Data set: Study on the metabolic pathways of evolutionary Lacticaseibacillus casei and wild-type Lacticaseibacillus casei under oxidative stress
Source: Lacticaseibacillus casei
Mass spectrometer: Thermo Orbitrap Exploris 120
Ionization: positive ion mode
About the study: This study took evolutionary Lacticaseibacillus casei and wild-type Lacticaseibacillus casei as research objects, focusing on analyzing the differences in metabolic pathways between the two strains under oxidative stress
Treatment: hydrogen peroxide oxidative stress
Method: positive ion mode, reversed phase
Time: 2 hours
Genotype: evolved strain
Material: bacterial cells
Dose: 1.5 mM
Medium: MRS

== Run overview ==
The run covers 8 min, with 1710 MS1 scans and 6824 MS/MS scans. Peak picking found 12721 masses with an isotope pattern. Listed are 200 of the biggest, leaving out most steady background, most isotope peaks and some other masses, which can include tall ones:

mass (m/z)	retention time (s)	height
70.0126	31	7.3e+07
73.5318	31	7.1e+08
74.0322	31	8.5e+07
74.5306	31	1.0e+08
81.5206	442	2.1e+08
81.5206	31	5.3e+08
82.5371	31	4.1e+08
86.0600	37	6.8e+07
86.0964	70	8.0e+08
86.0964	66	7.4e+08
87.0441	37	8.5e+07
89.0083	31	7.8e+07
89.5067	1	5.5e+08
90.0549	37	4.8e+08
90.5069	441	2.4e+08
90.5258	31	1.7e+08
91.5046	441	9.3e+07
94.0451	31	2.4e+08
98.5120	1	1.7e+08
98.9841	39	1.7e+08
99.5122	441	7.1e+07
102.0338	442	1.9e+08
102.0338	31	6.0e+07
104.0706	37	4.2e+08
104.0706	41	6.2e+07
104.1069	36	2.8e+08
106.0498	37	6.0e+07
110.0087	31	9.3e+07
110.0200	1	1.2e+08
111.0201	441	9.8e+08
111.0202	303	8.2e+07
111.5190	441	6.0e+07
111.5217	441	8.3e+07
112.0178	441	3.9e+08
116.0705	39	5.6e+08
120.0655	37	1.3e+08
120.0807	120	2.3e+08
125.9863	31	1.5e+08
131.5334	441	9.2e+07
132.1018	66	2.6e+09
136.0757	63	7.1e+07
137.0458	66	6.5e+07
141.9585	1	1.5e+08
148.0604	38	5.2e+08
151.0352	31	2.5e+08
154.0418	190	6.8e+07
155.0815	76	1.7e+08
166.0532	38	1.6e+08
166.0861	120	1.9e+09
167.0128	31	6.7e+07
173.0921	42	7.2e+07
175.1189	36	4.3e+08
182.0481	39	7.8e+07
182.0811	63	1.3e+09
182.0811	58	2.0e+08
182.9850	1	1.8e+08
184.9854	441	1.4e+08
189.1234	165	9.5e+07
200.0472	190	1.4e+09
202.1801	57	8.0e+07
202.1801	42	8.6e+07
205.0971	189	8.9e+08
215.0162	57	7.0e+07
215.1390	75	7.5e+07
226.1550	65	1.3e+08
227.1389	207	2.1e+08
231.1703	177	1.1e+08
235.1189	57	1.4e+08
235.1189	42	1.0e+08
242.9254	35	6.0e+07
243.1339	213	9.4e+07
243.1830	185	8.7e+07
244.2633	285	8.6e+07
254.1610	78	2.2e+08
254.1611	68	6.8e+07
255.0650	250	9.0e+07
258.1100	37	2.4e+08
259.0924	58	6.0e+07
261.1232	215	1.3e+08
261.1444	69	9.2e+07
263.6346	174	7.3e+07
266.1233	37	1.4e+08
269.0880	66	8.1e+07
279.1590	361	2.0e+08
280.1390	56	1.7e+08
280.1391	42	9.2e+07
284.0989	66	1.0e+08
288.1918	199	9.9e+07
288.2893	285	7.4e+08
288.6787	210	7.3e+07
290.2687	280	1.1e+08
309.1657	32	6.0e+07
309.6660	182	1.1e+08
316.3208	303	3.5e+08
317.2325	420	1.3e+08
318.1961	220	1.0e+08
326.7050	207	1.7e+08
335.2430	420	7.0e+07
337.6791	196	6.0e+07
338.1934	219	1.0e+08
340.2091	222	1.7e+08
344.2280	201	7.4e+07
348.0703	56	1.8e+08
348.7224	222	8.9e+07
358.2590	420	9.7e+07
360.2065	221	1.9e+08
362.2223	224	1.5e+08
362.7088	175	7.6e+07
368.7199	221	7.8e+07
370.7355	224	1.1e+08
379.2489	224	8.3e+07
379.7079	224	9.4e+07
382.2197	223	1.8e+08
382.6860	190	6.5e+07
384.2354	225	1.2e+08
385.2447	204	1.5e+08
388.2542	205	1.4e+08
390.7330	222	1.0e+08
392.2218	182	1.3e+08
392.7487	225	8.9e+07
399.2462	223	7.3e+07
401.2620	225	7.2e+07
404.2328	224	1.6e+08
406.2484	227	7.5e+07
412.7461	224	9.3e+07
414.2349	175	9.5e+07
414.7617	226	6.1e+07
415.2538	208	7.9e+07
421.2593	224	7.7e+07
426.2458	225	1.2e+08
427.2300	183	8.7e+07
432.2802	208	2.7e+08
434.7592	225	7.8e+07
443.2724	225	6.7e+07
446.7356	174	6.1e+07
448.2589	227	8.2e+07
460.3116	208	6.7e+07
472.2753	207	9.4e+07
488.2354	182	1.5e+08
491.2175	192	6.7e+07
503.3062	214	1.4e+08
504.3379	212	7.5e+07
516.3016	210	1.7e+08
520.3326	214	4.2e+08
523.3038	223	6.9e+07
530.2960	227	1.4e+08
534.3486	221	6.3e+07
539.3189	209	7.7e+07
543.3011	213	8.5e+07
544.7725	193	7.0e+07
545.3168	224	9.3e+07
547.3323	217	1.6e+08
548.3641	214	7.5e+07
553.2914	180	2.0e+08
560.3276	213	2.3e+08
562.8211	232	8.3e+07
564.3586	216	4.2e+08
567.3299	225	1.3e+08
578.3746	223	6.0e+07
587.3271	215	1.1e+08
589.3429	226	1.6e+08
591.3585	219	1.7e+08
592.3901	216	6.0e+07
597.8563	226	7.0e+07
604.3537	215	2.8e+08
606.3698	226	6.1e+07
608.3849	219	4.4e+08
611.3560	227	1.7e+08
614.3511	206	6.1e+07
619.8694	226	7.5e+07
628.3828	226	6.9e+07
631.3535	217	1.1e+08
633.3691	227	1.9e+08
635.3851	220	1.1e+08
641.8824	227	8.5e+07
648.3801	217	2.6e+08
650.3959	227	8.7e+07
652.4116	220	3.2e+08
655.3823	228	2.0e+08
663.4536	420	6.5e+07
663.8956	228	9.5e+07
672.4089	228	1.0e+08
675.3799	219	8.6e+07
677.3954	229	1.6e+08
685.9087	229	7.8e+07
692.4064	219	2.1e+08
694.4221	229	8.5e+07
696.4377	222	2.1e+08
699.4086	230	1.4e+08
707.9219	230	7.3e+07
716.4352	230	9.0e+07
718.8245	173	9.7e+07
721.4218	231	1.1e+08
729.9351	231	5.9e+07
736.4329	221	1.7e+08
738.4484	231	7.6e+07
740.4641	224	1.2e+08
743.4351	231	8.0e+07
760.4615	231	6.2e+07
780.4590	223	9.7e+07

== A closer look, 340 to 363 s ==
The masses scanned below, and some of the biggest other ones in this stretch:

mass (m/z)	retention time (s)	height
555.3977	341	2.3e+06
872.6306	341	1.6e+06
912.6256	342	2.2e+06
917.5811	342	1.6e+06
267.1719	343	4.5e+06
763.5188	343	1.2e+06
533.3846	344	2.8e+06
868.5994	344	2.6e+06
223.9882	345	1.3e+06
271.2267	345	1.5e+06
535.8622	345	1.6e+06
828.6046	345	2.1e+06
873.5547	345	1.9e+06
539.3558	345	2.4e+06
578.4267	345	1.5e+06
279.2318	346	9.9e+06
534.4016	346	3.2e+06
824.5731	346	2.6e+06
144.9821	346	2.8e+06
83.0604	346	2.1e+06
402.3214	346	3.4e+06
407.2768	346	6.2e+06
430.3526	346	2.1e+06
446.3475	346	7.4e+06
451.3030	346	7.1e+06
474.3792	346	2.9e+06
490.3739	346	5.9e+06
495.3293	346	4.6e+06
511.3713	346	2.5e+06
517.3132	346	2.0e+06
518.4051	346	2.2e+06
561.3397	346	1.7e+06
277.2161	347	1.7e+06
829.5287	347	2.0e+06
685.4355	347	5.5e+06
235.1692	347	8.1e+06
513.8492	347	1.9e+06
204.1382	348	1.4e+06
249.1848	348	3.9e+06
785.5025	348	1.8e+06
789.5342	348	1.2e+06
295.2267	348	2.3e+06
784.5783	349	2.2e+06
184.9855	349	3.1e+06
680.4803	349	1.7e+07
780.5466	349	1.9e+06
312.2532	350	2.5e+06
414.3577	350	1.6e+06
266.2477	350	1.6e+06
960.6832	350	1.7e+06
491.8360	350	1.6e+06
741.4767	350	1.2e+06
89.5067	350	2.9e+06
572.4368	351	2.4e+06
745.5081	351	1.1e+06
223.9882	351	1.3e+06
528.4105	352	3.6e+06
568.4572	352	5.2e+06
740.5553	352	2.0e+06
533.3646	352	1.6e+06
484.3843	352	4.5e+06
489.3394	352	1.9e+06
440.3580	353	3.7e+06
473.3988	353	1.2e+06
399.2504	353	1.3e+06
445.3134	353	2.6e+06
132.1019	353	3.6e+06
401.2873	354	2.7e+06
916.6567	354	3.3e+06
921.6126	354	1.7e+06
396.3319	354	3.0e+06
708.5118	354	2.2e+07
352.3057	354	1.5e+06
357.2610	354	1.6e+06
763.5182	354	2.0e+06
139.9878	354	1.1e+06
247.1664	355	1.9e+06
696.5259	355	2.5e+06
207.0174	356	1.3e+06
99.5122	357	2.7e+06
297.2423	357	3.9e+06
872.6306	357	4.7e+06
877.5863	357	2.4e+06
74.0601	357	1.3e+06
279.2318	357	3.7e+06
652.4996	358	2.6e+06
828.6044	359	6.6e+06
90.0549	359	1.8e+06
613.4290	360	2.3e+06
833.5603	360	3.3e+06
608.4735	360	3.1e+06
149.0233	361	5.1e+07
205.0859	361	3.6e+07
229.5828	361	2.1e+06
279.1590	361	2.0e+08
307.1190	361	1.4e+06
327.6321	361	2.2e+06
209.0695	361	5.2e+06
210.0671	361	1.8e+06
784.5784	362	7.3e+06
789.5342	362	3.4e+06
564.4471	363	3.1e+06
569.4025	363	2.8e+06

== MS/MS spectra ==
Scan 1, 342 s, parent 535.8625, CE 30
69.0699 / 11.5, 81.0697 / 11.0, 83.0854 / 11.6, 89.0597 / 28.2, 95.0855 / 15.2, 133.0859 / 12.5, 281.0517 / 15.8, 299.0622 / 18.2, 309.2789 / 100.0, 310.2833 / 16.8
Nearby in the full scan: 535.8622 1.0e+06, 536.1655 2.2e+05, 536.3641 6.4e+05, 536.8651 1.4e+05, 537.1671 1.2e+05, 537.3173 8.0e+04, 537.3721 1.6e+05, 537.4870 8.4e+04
Small ions: 133.0859 C6H13O3+, 95.0855 C7H11+, 89.0597 C4H9O2+, 83.0854 C6H11+, 81.0697 C6H9+, 69.0699 C5H9+. Commonly read as 89.0597 (polyethylene glycol unit), though other structures fit.

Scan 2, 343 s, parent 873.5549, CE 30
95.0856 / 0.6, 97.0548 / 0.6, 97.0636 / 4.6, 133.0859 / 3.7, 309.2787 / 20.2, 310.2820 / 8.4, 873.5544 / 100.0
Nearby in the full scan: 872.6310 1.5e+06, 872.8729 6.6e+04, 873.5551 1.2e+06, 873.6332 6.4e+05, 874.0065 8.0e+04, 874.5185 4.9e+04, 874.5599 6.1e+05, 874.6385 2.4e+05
Best ion formula, uncertain: C44H82NaO15+. This ion alone may not settle the call. Estimated probability 0.73.
Peaks:
873.5544 C44H82NaO15+ (precursor)
309.2787 C20H37O2+
133.0859 C6H13O3+

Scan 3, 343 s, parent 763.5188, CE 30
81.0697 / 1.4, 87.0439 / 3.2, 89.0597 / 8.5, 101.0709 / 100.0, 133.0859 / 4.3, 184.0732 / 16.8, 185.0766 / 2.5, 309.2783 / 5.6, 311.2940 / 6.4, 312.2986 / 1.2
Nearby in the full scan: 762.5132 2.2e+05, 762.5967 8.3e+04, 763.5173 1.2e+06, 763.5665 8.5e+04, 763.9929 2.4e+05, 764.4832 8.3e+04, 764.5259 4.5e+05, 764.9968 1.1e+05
Small ions: 101.0709 C4H9N2O+, 89.0597 C4H9O2+.

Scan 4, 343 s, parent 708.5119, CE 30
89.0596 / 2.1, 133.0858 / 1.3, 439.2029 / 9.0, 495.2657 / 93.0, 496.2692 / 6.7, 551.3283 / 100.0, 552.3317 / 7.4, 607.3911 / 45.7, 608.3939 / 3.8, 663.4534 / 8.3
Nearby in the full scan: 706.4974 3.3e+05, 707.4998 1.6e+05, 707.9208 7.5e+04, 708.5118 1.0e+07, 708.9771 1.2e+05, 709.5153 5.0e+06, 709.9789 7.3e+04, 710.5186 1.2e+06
Ranked ion formulas (unconfirmed): C44H71NO4P+, score 0.28.

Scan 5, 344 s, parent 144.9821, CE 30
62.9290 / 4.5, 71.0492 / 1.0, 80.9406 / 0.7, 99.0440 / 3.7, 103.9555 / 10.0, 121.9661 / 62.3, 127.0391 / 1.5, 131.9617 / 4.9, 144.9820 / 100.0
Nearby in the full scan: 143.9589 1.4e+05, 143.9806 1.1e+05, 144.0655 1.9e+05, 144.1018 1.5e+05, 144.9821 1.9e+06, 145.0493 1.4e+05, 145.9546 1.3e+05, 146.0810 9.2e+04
Likely inorganic or metal-containing ion. Estimated probability 0.80.

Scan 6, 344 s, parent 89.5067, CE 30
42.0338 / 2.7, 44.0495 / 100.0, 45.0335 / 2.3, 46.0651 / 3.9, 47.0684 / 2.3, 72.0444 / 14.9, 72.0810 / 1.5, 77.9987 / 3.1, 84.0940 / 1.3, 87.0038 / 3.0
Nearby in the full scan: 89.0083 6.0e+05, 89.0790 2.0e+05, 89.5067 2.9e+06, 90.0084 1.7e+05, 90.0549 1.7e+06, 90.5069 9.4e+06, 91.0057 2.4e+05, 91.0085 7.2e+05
No confident match or formula. The spectrum may be mixed.

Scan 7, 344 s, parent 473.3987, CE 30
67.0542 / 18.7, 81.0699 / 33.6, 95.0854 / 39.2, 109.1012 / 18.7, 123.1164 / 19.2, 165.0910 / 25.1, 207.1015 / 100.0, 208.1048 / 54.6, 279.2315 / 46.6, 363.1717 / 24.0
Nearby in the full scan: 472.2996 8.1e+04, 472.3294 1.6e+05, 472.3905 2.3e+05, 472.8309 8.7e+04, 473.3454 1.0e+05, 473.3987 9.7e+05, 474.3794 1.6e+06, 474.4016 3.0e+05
Likely alpha-TOCHOPHERYL ACETATE, CC(=O)Oc1c(C)c(C)c2c(c1C)CCC(C)(CCCC(C)CCCC(C)CCCC(C)C)O2 or a close isomer (C31H52O3, [M+H]+). Estimated probability 0.90.
Candidates for C31H52O3 [M+H]+, with the chance of each:
alpha-TOCHOPHERYL ACETATE, CC(=O)Oc1c(C)c(C)c2c(c1C)CCC(C)(CCCC(C)CCCC(C)CCCC(C)C)O2, p=0.19
CCCCCCCCCCCCCCCCC1(C)CCc2c(C)c(OC(C)=O)c(C)c(C)c2O1, p=0.07
CC(=O)Oc1c(C)c(C)c2c(c1C)CCC(C)(CCCCC(C)CCCC(C)CCC(C)C)O2, p=0.05
CCC1COc2c(C)c(C)c(OC(C)=O)c(C)c2C1CCC(C)CCCC(C)CCCC(C)C, p=0.03
something else, p=0.66
Peaks:
279.2315 C18H31O2+
207.1015 C12H15O3+
165.0910 C10H13O2+
123.1164 C9H15+
109.1012 C8H13+
95.0854 C7H11+
81.0699 C6H9+
67.0542 C5H7+

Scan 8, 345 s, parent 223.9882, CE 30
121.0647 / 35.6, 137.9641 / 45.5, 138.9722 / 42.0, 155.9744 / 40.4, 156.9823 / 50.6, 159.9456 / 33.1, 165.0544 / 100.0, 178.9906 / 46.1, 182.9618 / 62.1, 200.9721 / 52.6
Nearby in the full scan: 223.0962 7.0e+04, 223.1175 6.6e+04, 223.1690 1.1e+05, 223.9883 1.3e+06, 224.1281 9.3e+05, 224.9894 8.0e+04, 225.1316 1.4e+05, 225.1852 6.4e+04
Reads as iron adduct ion (FeC7H8N2O3+). Estimated probability 0.87.

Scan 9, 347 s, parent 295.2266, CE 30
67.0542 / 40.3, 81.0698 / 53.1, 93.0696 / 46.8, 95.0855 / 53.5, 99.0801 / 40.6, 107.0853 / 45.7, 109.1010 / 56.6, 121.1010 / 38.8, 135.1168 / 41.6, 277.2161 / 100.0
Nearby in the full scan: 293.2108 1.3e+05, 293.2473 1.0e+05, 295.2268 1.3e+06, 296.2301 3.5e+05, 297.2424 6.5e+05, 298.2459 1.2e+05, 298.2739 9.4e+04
The ion is C18H31O3+. Estimated probability 1.00.
Peaks:
277.2161 C18H29O2+
135.1168 C10H15+
121.1010 C9H13+
109.1010 C8H13+
107.0853 C8H11+
99.0801 C6H11O+
95.0855 C7H11+
93.0696 C7H9+
81.0698 C6H9+
67.0542 C5H7+

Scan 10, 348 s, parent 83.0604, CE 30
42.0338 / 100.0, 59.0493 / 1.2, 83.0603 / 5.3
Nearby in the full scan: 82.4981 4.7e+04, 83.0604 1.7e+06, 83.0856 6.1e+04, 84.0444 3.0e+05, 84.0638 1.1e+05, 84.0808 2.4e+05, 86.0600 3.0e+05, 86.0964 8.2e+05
The ion is C4H7N2+. Estimated probability 0.99.
Peaks:
83.0603 C4H7N2+ (precursor)
42.0338 C2H4N+

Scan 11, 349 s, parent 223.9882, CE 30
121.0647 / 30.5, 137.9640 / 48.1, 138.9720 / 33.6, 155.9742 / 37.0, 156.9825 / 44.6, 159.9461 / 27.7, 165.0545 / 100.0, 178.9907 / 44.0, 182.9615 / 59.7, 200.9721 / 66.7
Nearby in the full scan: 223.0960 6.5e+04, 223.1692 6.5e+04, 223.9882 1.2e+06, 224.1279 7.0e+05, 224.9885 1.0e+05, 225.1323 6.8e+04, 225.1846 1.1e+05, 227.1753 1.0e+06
Reads as iron adduct ion (FeC7H8N2O3+). Estimated probability 0.87.

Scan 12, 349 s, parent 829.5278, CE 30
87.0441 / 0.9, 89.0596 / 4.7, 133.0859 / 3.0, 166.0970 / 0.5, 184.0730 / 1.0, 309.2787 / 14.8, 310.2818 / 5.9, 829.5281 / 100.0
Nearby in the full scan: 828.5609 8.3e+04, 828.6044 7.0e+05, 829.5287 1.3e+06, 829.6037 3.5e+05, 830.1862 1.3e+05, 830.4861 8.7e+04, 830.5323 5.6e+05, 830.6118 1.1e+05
Small ions: 133.0859 C6H13O3+, 89.0596 C4H9O2+, 87.0441 C4H7O2+. Commonly read as 133.0859 (polyethylene glycol unit), 89.0596 (polyethylene glycol unit), though other structures fit.

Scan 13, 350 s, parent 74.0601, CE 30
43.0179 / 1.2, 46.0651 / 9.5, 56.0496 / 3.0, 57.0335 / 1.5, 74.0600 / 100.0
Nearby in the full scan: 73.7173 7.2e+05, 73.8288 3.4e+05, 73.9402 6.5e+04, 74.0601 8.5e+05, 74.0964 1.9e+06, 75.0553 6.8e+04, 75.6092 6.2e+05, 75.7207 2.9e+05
Tentatively Dimethylformamide, CN(C)C=O (C3H7NO, [M+H]+). Estimated probability 0.68. Class: Carboxylic acids and derivatives. The spectrum may be mixed.
Candidates for C3H7NO [M+H]+, with the chance of each:
Dimethylformamide, CN(C)C=O, p=0.68
N-Methylacetamide, CNC(C)=O, p=0.03
something else, p=0.29
Peaks:
74.0600 C3H8NO+ (precursor)
57.0335 C3H5O+
56.0496 C3H6N+
46.0651 C2H8N+
43.0179 C2H3O+

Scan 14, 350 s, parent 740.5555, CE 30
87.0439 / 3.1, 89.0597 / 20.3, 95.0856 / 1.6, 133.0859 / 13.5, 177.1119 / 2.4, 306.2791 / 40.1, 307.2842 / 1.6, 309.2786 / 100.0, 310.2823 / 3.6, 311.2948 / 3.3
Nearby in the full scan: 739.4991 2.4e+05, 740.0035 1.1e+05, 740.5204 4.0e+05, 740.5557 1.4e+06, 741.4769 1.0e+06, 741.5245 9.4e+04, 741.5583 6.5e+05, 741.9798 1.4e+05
Small ions: 133.0859 C6H13O3+, 89.0597 C4H9O2+. Commonly read as 89.0597 (polyethylene glycol unit), though other structures fit.

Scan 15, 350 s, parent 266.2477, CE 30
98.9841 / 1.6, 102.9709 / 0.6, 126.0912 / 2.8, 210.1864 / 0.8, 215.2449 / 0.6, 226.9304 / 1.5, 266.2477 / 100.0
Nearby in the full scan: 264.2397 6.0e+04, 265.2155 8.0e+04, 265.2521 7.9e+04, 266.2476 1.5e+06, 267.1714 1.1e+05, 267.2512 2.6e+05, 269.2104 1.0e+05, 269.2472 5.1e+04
The ion is C17H32NO+. A better scan would help confirm this.

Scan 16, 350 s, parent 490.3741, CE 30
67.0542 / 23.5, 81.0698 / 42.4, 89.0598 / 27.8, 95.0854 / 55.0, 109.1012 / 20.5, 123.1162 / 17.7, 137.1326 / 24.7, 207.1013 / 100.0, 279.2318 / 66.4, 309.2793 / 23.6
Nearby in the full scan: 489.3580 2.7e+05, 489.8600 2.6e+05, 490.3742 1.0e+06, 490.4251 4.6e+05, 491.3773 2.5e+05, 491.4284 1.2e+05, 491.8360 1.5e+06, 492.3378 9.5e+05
Ranked ion formulas (unconfirmed): C26H52NO7+, score 0.61. Under C26H52NO7+: assigned product ions: 309.2793 C20H37O2+, 207.1013 C12H15O3+, 137.1326 C10H17+, 123.1162 C9H15+, 109.1012 C8H13+, 95.0854 C7H11+, 81.0698 C6H9+, 67.0542 C5H7+.

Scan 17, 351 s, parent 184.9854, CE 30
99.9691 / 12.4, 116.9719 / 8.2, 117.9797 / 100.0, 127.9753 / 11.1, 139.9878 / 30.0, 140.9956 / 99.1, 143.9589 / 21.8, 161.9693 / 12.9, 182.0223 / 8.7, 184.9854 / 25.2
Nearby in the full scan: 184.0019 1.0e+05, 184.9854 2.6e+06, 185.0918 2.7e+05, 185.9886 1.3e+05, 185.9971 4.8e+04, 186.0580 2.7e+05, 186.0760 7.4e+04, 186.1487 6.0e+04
Likely inorganic or metal-containing ion. Estimated probability 0.80.

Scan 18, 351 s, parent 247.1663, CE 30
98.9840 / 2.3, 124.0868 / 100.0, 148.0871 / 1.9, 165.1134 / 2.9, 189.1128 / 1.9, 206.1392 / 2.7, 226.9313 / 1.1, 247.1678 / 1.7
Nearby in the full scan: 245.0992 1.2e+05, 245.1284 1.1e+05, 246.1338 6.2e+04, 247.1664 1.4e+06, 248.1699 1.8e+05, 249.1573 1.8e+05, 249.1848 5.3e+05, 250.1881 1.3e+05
Best ion formula, uncertain: C12H19N6+. Estimated probability 0.74.
Peaks:
247.1678 C12H19N6+ (precursor)
124.0868 C6H10N3+

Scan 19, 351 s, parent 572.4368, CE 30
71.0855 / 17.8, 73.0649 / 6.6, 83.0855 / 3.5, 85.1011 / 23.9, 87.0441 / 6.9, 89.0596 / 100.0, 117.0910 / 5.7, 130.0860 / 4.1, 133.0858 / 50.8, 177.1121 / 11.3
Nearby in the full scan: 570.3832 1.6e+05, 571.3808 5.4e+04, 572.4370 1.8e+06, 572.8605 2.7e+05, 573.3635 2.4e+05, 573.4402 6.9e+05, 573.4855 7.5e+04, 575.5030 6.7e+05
Tentatively CCCCCCCCCCOCCOCCOCCOCCOCCOCCOCCOCCOCCO or a related isomer (C28H58O10, [M+NH4]+). Estimated probability 0.53. Class: Organooxygen compounds.
Peaks:
177.1121 C8H17O4+
133.0858 C6H13O3+
117.0910 C6H13O2+
89.0596 C4H9O2+
87.0441 C4H7O2+
85.1011 C6H13+
73.0649 C4H9O+
71.0855 C5H11+

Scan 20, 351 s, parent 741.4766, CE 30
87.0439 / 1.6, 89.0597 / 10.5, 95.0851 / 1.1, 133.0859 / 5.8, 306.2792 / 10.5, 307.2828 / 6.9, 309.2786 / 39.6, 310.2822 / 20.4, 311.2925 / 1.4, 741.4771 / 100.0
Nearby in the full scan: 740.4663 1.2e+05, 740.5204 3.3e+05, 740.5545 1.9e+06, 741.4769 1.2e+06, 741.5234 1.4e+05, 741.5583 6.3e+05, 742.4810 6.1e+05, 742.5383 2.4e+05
C38H70NaO12+; most likely C38H70O12 as [M+Na]+. No structure assigned. This ion alone may not settle the call. Estimated probability 0.71.
Peaks:
741.4771 C38H70NaO12+ (precursor)
309.2786 C20H37O2+
133.0859 C6H13O3+
89.0597 C4H9O2+
87.0439 C4H7O2+

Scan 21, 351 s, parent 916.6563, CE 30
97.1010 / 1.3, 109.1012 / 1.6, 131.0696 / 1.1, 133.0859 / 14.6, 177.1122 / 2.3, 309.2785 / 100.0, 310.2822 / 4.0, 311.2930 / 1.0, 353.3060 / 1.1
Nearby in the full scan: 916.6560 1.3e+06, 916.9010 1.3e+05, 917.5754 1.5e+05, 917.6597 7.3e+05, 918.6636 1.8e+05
Tentatively CCCCCCCCC=CCCCCCCCC(=O)OCCOCCOCCOCCOCCOCCOCCOCCOCCOCCOCCOCCOCCOCCO or a related isomer (C46H90O16, [M+NH4]+). Estimated probability 0.66.
Peaks:
309.2785 C20H37O2+
133.0859 C6H13O3+

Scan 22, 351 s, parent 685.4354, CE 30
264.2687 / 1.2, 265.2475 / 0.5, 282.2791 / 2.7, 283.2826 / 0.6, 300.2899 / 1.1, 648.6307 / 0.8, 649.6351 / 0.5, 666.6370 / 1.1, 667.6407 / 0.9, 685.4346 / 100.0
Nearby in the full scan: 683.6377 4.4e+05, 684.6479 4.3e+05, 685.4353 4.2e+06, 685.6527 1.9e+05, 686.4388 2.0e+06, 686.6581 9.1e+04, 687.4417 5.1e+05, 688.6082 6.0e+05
The ion is C42H63NaO4P+. This ion alone may not settle the call.

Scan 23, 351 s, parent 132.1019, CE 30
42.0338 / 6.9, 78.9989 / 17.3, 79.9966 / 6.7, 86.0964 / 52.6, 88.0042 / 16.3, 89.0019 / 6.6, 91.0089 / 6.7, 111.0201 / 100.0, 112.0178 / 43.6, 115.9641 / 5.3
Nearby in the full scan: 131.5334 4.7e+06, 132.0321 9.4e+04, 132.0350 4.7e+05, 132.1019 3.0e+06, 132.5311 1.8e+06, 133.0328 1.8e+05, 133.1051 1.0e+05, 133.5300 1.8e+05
The ion is C6H14NO2+. Much of the strong signal is not assigned to this ion. The spectrum may be mixed.

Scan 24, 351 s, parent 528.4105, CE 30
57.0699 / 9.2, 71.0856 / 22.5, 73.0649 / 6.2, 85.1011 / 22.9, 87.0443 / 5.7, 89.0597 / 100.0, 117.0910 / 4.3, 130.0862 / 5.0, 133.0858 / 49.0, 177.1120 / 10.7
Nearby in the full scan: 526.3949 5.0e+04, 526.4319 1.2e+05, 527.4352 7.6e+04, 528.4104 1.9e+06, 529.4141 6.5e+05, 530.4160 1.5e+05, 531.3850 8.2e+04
Likely CCCCCCCCCCOCCOCCOCCOCCOCCOCCOCCOCCO or a close isomer (C26H54O9, [M+NH4]+). Estimated probability 0.71. Class: Organooxygen compounds.
Peaks:
177.1120 C8H17O4+
133.0858 C6H13O3+
117.0910 C6H13O2+
89.0597 C4H9O2+
87.0443 C4H7O2+
85.1011 C6H13+
73.0649 C4H9O+
71.0856 C5H11+
57.0699 C4H9+

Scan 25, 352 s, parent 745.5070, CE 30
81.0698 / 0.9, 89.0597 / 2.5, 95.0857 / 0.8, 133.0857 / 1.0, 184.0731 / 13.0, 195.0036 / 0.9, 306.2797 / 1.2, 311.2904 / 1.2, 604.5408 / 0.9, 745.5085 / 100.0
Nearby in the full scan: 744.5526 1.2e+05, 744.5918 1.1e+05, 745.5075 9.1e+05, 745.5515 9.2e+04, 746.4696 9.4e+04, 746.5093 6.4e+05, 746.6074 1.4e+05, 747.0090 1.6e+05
Small ions: 133.0857 C6H13O3+, 95.0857 C7H11+, 89.0597 C4H9O2+, 81.0698 C6H9+. Commonly read as 89.0597 (polyethylene glycol unit), though other structures fit.

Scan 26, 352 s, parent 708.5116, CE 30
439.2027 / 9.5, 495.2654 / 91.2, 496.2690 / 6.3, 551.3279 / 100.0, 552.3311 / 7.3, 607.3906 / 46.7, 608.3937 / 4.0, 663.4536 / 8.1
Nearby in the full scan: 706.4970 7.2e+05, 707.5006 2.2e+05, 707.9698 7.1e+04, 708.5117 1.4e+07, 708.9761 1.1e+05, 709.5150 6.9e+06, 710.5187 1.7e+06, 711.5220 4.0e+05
Ranked ion formulas (unconfirmed): C44H71NO4P+, score 0.38.

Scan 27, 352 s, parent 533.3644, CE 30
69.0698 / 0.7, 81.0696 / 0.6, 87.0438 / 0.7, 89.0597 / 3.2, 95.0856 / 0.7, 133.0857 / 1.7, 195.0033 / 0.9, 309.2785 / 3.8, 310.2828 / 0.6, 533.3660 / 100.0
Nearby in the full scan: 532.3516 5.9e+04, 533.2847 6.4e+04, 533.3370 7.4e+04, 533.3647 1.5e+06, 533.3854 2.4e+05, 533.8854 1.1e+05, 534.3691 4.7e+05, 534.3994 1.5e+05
Comes out with scan 24, and together they fit one molecule, C26H54O9, as [M+NH4]+ there and [M+Na]+ here. The ion is then C26H54NaO9+.
Peaks:
533.3660 C26H54NaO9+ (precursor)
133.0857 C6H13O3+
95.0856 C7H11+
89.0597 C4H9O2+
87.0438 C4H7O2+
81.0696 C6H9+
69.0698 C5H9+

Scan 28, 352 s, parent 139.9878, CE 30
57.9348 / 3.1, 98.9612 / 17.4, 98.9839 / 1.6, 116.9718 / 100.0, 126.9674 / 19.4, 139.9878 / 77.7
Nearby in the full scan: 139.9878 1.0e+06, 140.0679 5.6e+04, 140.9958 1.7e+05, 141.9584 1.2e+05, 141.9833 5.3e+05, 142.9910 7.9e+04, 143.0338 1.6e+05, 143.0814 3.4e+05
Likely inorganic or metal-containing ion. Estimated probability 0.80.

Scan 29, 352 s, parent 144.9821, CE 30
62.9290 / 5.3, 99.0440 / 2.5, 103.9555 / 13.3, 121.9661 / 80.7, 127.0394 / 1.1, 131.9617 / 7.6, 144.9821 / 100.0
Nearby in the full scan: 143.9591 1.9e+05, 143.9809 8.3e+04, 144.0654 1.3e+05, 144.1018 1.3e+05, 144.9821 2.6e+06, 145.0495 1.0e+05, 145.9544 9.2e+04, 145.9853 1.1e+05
Likely inorganic or metal-containing ion. Estimated probability 0.80.

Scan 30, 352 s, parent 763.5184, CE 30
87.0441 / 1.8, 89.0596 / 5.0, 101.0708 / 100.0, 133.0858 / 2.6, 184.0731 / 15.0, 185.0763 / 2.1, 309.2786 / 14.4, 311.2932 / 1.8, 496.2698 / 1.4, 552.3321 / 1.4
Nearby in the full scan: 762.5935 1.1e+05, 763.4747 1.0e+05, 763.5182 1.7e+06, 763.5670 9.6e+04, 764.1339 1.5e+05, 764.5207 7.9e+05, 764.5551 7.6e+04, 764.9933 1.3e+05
Small ions: 101.0708 C4H9N2O+, 89.0596 C4H9O2+.

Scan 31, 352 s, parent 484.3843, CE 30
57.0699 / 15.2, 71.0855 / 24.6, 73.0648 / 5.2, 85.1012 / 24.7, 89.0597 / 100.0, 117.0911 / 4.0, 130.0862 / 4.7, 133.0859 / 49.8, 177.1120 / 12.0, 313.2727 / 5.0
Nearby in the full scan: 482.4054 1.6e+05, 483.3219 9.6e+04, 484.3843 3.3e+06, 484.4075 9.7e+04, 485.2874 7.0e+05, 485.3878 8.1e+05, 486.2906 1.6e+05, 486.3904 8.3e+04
Tentatively CCCCCCCCCCOCCOCCOCCOCCOCCOCCOCCO or a related isomer (C24H50O8, [M+NH4]+). Estimated probability 0.67. Class: Organooxygen compounds.
Peaks:
177.1120 C8H17O4+
133.0859 C6H13O3+
89.0597 C4H9O2+
85.1012 C6H13+
73.0648 C4H9O+
71.0855 C5H11+
57.0699 C4H9+

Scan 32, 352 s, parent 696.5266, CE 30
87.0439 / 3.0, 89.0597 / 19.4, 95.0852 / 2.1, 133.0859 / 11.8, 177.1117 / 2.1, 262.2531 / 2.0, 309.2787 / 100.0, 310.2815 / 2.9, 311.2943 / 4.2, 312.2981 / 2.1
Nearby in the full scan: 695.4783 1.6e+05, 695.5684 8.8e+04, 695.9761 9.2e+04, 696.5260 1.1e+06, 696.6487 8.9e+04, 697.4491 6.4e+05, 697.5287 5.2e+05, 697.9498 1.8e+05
Tentatively CCCCCCCCC=CCCCCCCCC(=O)OCCOCCOCCOCCOCCOCCOCCOCCOCCO or a related isomer (C36H70O11, [M+NH4]+). Estimated probability 0.65. Class: Fatty Acyls.
Peaks:
311.2943 C20H39O2+
309.2787 C20H37O2+
133.0859 C6H13O3+
89.0597 C4H9O2+

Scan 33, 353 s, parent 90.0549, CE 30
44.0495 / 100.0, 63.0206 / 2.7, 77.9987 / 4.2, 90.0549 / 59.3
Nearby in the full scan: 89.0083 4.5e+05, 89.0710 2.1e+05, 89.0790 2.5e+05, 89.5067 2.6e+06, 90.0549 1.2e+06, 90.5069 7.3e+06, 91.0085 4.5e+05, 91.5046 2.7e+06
C3H8NO2+; most likely C3H7NO2 as [M+H]+. No structure assigned. Estimated probability 0.77. The spectrum may be mixed.
Candidates for C3H7NO2 [M+H]+, with the chance of each:
Alanine, CC(N)C(=O)O, p=0.27
Sarcosine, CNCC(=O)O, p=0.03
something else, p=0.70
Peaks:
90.0549 C3H8NO2+ (precursor)
44.0495 C2H6N+

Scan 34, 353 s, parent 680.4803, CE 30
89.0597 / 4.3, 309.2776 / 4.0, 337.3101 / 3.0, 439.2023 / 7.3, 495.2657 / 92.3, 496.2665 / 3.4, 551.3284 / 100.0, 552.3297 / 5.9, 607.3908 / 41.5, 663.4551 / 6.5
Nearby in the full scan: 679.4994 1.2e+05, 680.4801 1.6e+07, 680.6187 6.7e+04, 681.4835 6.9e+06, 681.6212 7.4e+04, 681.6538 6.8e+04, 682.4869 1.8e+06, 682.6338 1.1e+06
Tentatively Tris(2,4-di-tert-butylphenyl)phosphate, CC(C)(C)c1ccc(OP(=O)(Oc2ccc(C(C)(C)C)cc2C(C)(C)C)Oc2ccc(C(C)(C)C)cc2C(C)(C)C)c(C(C)(C)C)c1 (C42H63O4P, [M+NH4]+). Estimated probability 0.63. Class: Organic phosphoric acids and derivatives.
Candidates for C42H63O4P [M+NH4]+, with the chance of each:
Tris(2,4-di-tert-butylphenyl)phosphate, CC(C)(C)c1ccc(OP(=O)(Oc2ccc(C(C)(C)C)cc2C(C)(C)C)Oc2ccc(C(C)(C)C)cc2C(C)(C)C)c(C(C)(C)C)c1, p=0.63
something else, p=0.37
Peaks:
663.4551 C42H64O4P+
607.3908 C38H56O4P+
551.3284 C34H48O4P+
495.2657 C30H40O4P+
439.2023 C26H32O4P+

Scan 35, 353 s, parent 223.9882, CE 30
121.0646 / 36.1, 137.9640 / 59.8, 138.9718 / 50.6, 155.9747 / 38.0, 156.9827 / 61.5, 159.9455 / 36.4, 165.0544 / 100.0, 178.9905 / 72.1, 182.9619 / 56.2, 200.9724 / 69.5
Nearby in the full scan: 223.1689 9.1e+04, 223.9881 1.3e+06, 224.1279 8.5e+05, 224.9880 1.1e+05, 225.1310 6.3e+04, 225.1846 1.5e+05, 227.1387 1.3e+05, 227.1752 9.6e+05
Reads as iron adduct ion (FeC7H8N2O3+). Estimated probability 0.87.

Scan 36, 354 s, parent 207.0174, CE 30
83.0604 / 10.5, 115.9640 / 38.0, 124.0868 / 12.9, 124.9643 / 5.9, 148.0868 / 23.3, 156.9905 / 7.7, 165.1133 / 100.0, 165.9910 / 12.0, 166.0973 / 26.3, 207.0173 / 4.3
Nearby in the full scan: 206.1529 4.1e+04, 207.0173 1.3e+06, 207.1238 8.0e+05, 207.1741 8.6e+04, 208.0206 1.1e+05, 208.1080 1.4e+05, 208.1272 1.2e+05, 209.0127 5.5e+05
Small ions: 83.0604 C4H7N2+.

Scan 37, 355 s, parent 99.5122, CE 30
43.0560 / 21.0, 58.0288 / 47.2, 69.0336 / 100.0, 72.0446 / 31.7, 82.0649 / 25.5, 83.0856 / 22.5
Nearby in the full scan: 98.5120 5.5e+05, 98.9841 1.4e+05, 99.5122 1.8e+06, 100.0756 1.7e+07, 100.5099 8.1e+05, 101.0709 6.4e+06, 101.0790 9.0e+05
Unknown. The spectrum may be mixed.

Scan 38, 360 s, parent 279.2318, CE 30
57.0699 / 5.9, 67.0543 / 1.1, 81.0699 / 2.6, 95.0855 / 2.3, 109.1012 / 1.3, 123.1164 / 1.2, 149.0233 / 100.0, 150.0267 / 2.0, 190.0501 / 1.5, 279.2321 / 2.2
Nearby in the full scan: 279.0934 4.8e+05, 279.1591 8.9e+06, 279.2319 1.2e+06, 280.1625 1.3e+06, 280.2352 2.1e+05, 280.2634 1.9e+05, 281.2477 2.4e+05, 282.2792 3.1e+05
The ion is C18H31O2+. A better scan would help confirm this. Much of the strong signal is not assigned to this ion. The spectrum may be mixed.

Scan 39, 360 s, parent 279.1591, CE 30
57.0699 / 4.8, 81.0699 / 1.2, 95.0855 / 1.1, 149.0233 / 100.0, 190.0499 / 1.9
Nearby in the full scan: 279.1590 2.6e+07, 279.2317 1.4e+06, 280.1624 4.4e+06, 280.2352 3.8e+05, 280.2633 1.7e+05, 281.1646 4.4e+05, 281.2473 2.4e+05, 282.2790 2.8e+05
Tentatively Dibutyl phthalate, CCCCOC(=O)c1ccccc1C(=O)OCCCC or a related isomer (C16H22O4, [M+H]+). Estimated probability 0.52. Class: Benzene and substituted derivatives.
Candidates for C16H22O4 [M+H]+, with the chance of each:
Dibutyl phthalate, CCCCOC(=O)c1ccccc1C(=O)OCCCC, p=0.41
Diisobutyl phthalate, CC(C)COC(=O)c1ccccc1C(=O)OCC(C)C, p=0.05
something else, p=0.54
Peaks:
149.0233 C8H5O3+
57.0699 C4H9+

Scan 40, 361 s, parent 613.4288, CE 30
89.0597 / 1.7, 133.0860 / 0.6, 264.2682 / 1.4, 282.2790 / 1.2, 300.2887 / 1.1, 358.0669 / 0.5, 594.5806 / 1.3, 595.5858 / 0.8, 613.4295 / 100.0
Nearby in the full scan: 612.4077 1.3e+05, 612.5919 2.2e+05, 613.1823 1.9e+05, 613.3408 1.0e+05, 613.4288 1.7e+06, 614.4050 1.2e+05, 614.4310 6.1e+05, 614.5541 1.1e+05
The ion is C32H62NaO9+. This ion alone may not settle the call.

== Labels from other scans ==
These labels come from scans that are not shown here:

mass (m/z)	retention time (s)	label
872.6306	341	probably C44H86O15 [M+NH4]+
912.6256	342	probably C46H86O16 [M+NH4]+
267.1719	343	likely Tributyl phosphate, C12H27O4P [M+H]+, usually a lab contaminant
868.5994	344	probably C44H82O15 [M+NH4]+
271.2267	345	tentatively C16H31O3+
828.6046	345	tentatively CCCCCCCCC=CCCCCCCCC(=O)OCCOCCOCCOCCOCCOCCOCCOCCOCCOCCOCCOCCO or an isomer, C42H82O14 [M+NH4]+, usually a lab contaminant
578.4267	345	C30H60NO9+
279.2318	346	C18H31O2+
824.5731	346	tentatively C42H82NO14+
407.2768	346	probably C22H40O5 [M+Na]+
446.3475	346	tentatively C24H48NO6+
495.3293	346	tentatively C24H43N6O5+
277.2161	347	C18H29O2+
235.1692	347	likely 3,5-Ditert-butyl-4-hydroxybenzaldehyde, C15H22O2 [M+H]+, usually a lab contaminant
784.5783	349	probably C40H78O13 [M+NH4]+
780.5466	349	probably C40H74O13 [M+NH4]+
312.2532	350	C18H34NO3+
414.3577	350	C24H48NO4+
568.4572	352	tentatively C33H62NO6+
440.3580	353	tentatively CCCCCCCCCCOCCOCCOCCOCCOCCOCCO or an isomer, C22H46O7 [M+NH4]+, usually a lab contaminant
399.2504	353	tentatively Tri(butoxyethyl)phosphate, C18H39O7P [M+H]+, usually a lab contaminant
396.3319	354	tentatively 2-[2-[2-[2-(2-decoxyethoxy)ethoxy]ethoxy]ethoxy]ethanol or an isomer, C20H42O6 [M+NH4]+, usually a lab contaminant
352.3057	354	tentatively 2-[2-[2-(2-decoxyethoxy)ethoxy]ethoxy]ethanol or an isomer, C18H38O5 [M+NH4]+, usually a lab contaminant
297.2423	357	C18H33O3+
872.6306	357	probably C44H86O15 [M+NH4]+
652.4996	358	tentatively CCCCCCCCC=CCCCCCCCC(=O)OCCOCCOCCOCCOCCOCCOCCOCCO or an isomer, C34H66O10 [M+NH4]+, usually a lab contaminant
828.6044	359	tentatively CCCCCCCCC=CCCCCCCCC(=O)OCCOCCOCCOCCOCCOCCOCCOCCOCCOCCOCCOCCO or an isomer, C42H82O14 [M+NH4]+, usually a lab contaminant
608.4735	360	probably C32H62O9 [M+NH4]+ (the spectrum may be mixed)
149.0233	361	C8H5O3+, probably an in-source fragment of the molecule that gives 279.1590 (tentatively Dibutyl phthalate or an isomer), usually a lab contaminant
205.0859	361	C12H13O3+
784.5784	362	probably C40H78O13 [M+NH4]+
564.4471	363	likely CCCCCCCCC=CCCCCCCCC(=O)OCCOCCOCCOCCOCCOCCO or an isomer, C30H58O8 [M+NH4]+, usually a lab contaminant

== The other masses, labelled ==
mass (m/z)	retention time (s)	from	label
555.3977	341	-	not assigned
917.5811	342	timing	probably [M+Na]+ of the molecule that gives 912.6256 (C46H86O16)
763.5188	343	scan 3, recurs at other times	not assigned (perhaps background, or a peak's tail)
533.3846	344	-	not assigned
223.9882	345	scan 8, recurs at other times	probably an iron adduct ion (perhaps background, or a peak's tail)
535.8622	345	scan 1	not assigned
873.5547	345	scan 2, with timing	probably [M+Na]+ of the molecule that gives 868.5994 (C44H82O15)
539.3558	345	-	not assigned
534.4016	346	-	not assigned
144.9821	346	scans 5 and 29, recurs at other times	probably an inorganic or metal-containing ion (perhaps background, or a peak's tail)
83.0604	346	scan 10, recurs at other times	C4H7N2+ (perhaps background, or a peak's tail)
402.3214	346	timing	probably [M+NH4]+ of the molecule that gives 407.2768 (C22H40O5)
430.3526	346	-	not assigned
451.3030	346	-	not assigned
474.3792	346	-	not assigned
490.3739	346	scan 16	not assigned
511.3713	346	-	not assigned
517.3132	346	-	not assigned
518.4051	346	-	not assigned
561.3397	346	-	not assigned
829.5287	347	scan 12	not assigned
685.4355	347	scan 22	probably C42H63NaO4P+
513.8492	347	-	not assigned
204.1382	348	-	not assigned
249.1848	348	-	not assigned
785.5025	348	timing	probably [M+Na]+ of the molecule that gives 780.5466 (C40H74O13)
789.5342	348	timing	probably [M+Na]+ of the molecule that gives 784.5783 (C40H78O13)
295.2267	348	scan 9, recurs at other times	C18H31O3+ (perhaps background, or a peak's tail)
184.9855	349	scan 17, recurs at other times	probably an inorganic or metal-containing ion (perhaps background, or a peak's tail)
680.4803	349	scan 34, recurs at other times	tentatively Tris(2,4-di-tert-butylphenyl)phosphate, C42H63O4P [M+NH4]+, usually a lab contaminant (perhaps background, or a peak's tail)
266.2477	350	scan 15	probably C17H32NO+
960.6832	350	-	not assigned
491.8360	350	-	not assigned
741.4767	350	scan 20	probably C38H70O12 [M+Na]+
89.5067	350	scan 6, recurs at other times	not assigned (perhaps background, or a peak's tail)
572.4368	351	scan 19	tentatively CCCCCCCCCCOCCOCCOCCOCCOCCOCCOCCOCCOCCO or an isomer, C28H58O10 [M+NH4]+, usually a lab contaminant
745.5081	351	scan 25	not assigned
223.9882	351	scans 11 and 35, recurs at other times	probably an iron adduct ion (perhaps background, or a peak's tail)
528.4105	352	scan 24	likely CCCCCCCCCCOCCOCCOCCOCCOCCOCCOCCOCCO or an isomer, C26H54O9 [M+NH4]+, usually a lab contaminant
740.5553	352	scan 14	not assigned
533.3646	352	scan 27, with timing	probably [M+Na]+ of the molecule that gives 528.4105 (likely CCCCCCCCCCOCCOCCOCCOCCOCCOCCOCCOCCO or an isomer), usually a lab contaminant
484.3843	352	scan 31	tentatively CCCCCCCCCCOCCOCCOCCOCCOCCOCCOCCO or an isomer, C24H50O8 [M+NH4]+, usually a lab contaminant
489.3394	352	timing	probably [M+Na]+ of the molecule that gives 484.3843 (tentatively CCCCCCCCCCOCCOCCOCCOCCOCCOCCOCCO or an isomer), usually a lab contaminant
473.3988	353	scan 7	likely alpha-TOCHOPHERYL ACETATE or an isomer, C31H52O3 [M+H]+
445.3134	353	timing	probably [M+Na]+ of the molecule that gives 440.3580 (tentatively CCCCCCCCCCOCCOCCOCCOCCOCCOCCO or an isomer), usually a lab contaminant
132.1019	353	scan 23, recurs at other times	probably C6H14NO2+ (the spectrum may be mixed) (perhaps background, or a peak's tail)
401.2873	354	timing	probably [M+Na]+ of the molecule that gives 396.3319 (C20H42O6), usually a lab contaminant
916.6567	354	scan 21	tentatively CCCCCCCCC=CCCCCCCCC(=O)OCCOCCOCCOCCOCCOCCOCCOCCOCCOCCOCCOCCOCCOCCO or an isomer, C46H90O16 [M+NH4]+, usually a lab contaminant
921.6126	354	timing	probably [M+Na]+ of the molecule that gives 916.6567 (C46H90O16), usually a lab contaminant
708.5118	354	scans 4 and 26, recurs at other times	not assigned (perhaps background, or a peak's tail)
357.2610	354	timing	probably [M+Na]+ of the molecule that gives 352.3057 (C18H38O5), usually a lab contaminant
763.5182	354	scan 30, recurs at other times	not assigned (perhaps background, or a peak's tail)
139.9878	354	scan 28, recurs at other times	probably an inorganic or metal-containing ion (perhaps background, or a peak's tail)
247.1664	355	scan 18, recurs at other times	tentatively C12H19N6+ (perhaps background, or a peak's tail)
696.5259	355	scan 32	tentatively CCCCCCCCC=CCCCCCCCC(=O)OCCOCCOCCOCCOCCOCCOCCOCCOCCO or an isomer, C36H70O11 [M+NH4]+, usually a lab contaminant
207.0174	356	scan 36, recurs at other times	not assigned (perhaps background, or a peak's tail)
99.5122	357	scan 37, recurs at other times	not assigned (perhaps background, or a peak's tail)
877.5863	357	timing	probably [M+Na]+ of the molecule that gives 872.6306 (C44H86O15)
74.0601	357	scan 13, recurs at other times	tentatively Dimethylformamide, C3H7NO [M+H]+ (the spectrum may be mixed), usually a lab contaminant (perhaps background, or a peak's tail)
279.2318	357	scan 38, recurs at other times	probably C18H31O2+ (the spectrum may be mixed) (perhaps background, or a peak's tail)
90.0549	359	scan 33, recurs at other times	probably C3H7NO2 [M+H]+ (the spectrum may be mixed) (perhaps background, or a peak's tail)
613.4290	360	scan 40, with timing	probably [M+Na]+ of the molecule that gives 608.4735 (C32H62O9)
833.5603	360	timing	probably [M+Na]+ of the molecule that gives 828.6044 (C42H82O14), usually a lab contaminant
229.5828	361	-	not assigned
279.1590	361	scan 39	tentatively Dibutyl phthalate or an isomer, C16H22O4 [M+H]+, usually a lab contaminant
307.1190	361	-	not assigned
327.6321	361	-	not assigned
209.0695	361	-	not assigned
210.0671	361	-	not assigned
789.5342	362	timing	probably [M+Na]+ of the molecule that gives 784.5784 (C40H78O13)
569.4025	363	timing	probably [M+Na]+ of the molecule that gives 564.4471 (likely CCCCCCCCC=CCCCCCCCC(=O)OCCOCCOCCOCCOCCOCCO or an isomer), usually a lab contaminant

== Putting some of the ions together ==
- At 342 s, 2 masses probably come from one molecule, C46H86O16: 912.6256 [M+NH4]+ and 917.5811 [M+Na]+.
- At 344 s, 2 masses probably come from one molecule, C44H82O15: 868.5994 [M+NH4]+ and 873.5547 [M+Na]+.
- At 346 s, 2 masses probably come from one molecule, C22H40O5: 407.2768 [M+Na]+ and 402.3214 [M+NH4]+.
- At 349 s, 2 masses probably come from one molecule, C40H78O13: 784.5783 [M+NH4]+ and 789.5342 [M+Na]+.
- At 349 s, 2 masses probably come from one molecule, C40H74O13: 780.5466 [M+NH4]+ and 785.5025 [M+Na]+.
- At 352 s, 2 masses probably come from one molecule, likely CCCCCCCCCCOCCOCCOCCOCCOCCOCCOCCOCCO or an isomer (C26H54O9), usually a lab contaminant: 528.4105 [M+NH4]+ and 533.3646 [M+Na]+.
- At 352 s, 2 masses probably come from one molecule, tentatively CCCCCCCCCCOCCOCCOCCOCCOCCOCCOCCO or an isomer (C24H50O8), usually a lab contaminant: 484.3843 [M+NH4]+ and 489.3394 [M+Na]+.
- At 353 s, 2 masses probably come from one molecule, tentatively CCCCCCCCCCOCCOCCOCCOCCOCCOCCO or an isomer (C22H46O7), usually a lab contaminant: 440.3580 [M+NH4]+ and 445.3134 [M+Na]+.
- At 354 s, 2 masses probably come from one molecule, tentatively CCCCCCCCC=CCCCCCCCC(=O)OCCOCCOCCOCCOCCOCCOCCOCCOCCOCCOCCOCCOCCOCCO or an isomer (C46H90O16), usually a lab contaminant: 916.6567 [M+NH4]+ and 921.6126 [M+Na]+.
- At 354 s, 2 masses probably come from one molecule, tentatively 2-[2-[2-[2-(2-decoxyethoxy)ethoxy]ethoxy]ethoxy]ethanol or an isomer (C20H42O6), usually a lab contaminant: 396.3319 [M+NH4]+ and 401.2873 [M+Na]+.
- At 354 s, 2 masses probably come from one molecule, tentatively 2-[2-[2-(2-decoxyethoxy)ethoxy]ethoxy]ethanol or an isomer (C18H38O5), usually a lab contaminant: 352.3057 [M+NH4]+ and 357.2610 [M+Na]+.
- At 357 s, 2 masses probably come from one molecule, C44H86O15: 872.6306 [M+NH4]+ and 877.5863 [M+Na]+.
- At 359 s, 2 masses probably come from one molecule, tentatively CCCCCCCCC=CCCCCCCCC(=O)OCCOCCOCCOCCOCCOCCOCCOCCOCCOCCOCCOCCO or an isomer (C42H82O14), usually a lab contaminant: 828.6044 [M+NH4]+ and 833.5603 [M+Na]+.
- At 360 s, 2 masses probably come from one molecule, C32H62O9: 608.4735 [M+NH4]+ and 613.4290 [M+Na]+.
- At 361 s, 2 masses probably come from one molecule, tentatively Dibutyl phthalate or an isomer (C16H22O4), usually a lab contaminant: 279.1590 [M+H]+ and 149.0233 fragment.
- At 362 s, 2 masses probably come from one molecule, C40H78O13: 784.5784 [M+NH4]+ and 789.5342 [M+Na]+.
- At 363 s, 2 masses probably come from one molecule, likely CCCCCCCCC=CCCCCCCCC(=O)OCCOCCOCCOCCOCCOCCO or an isomer (C30H58O8), usually a lab contaminant: 564.4471 [M+NH4]+ and 569.4025 [M+Na]+.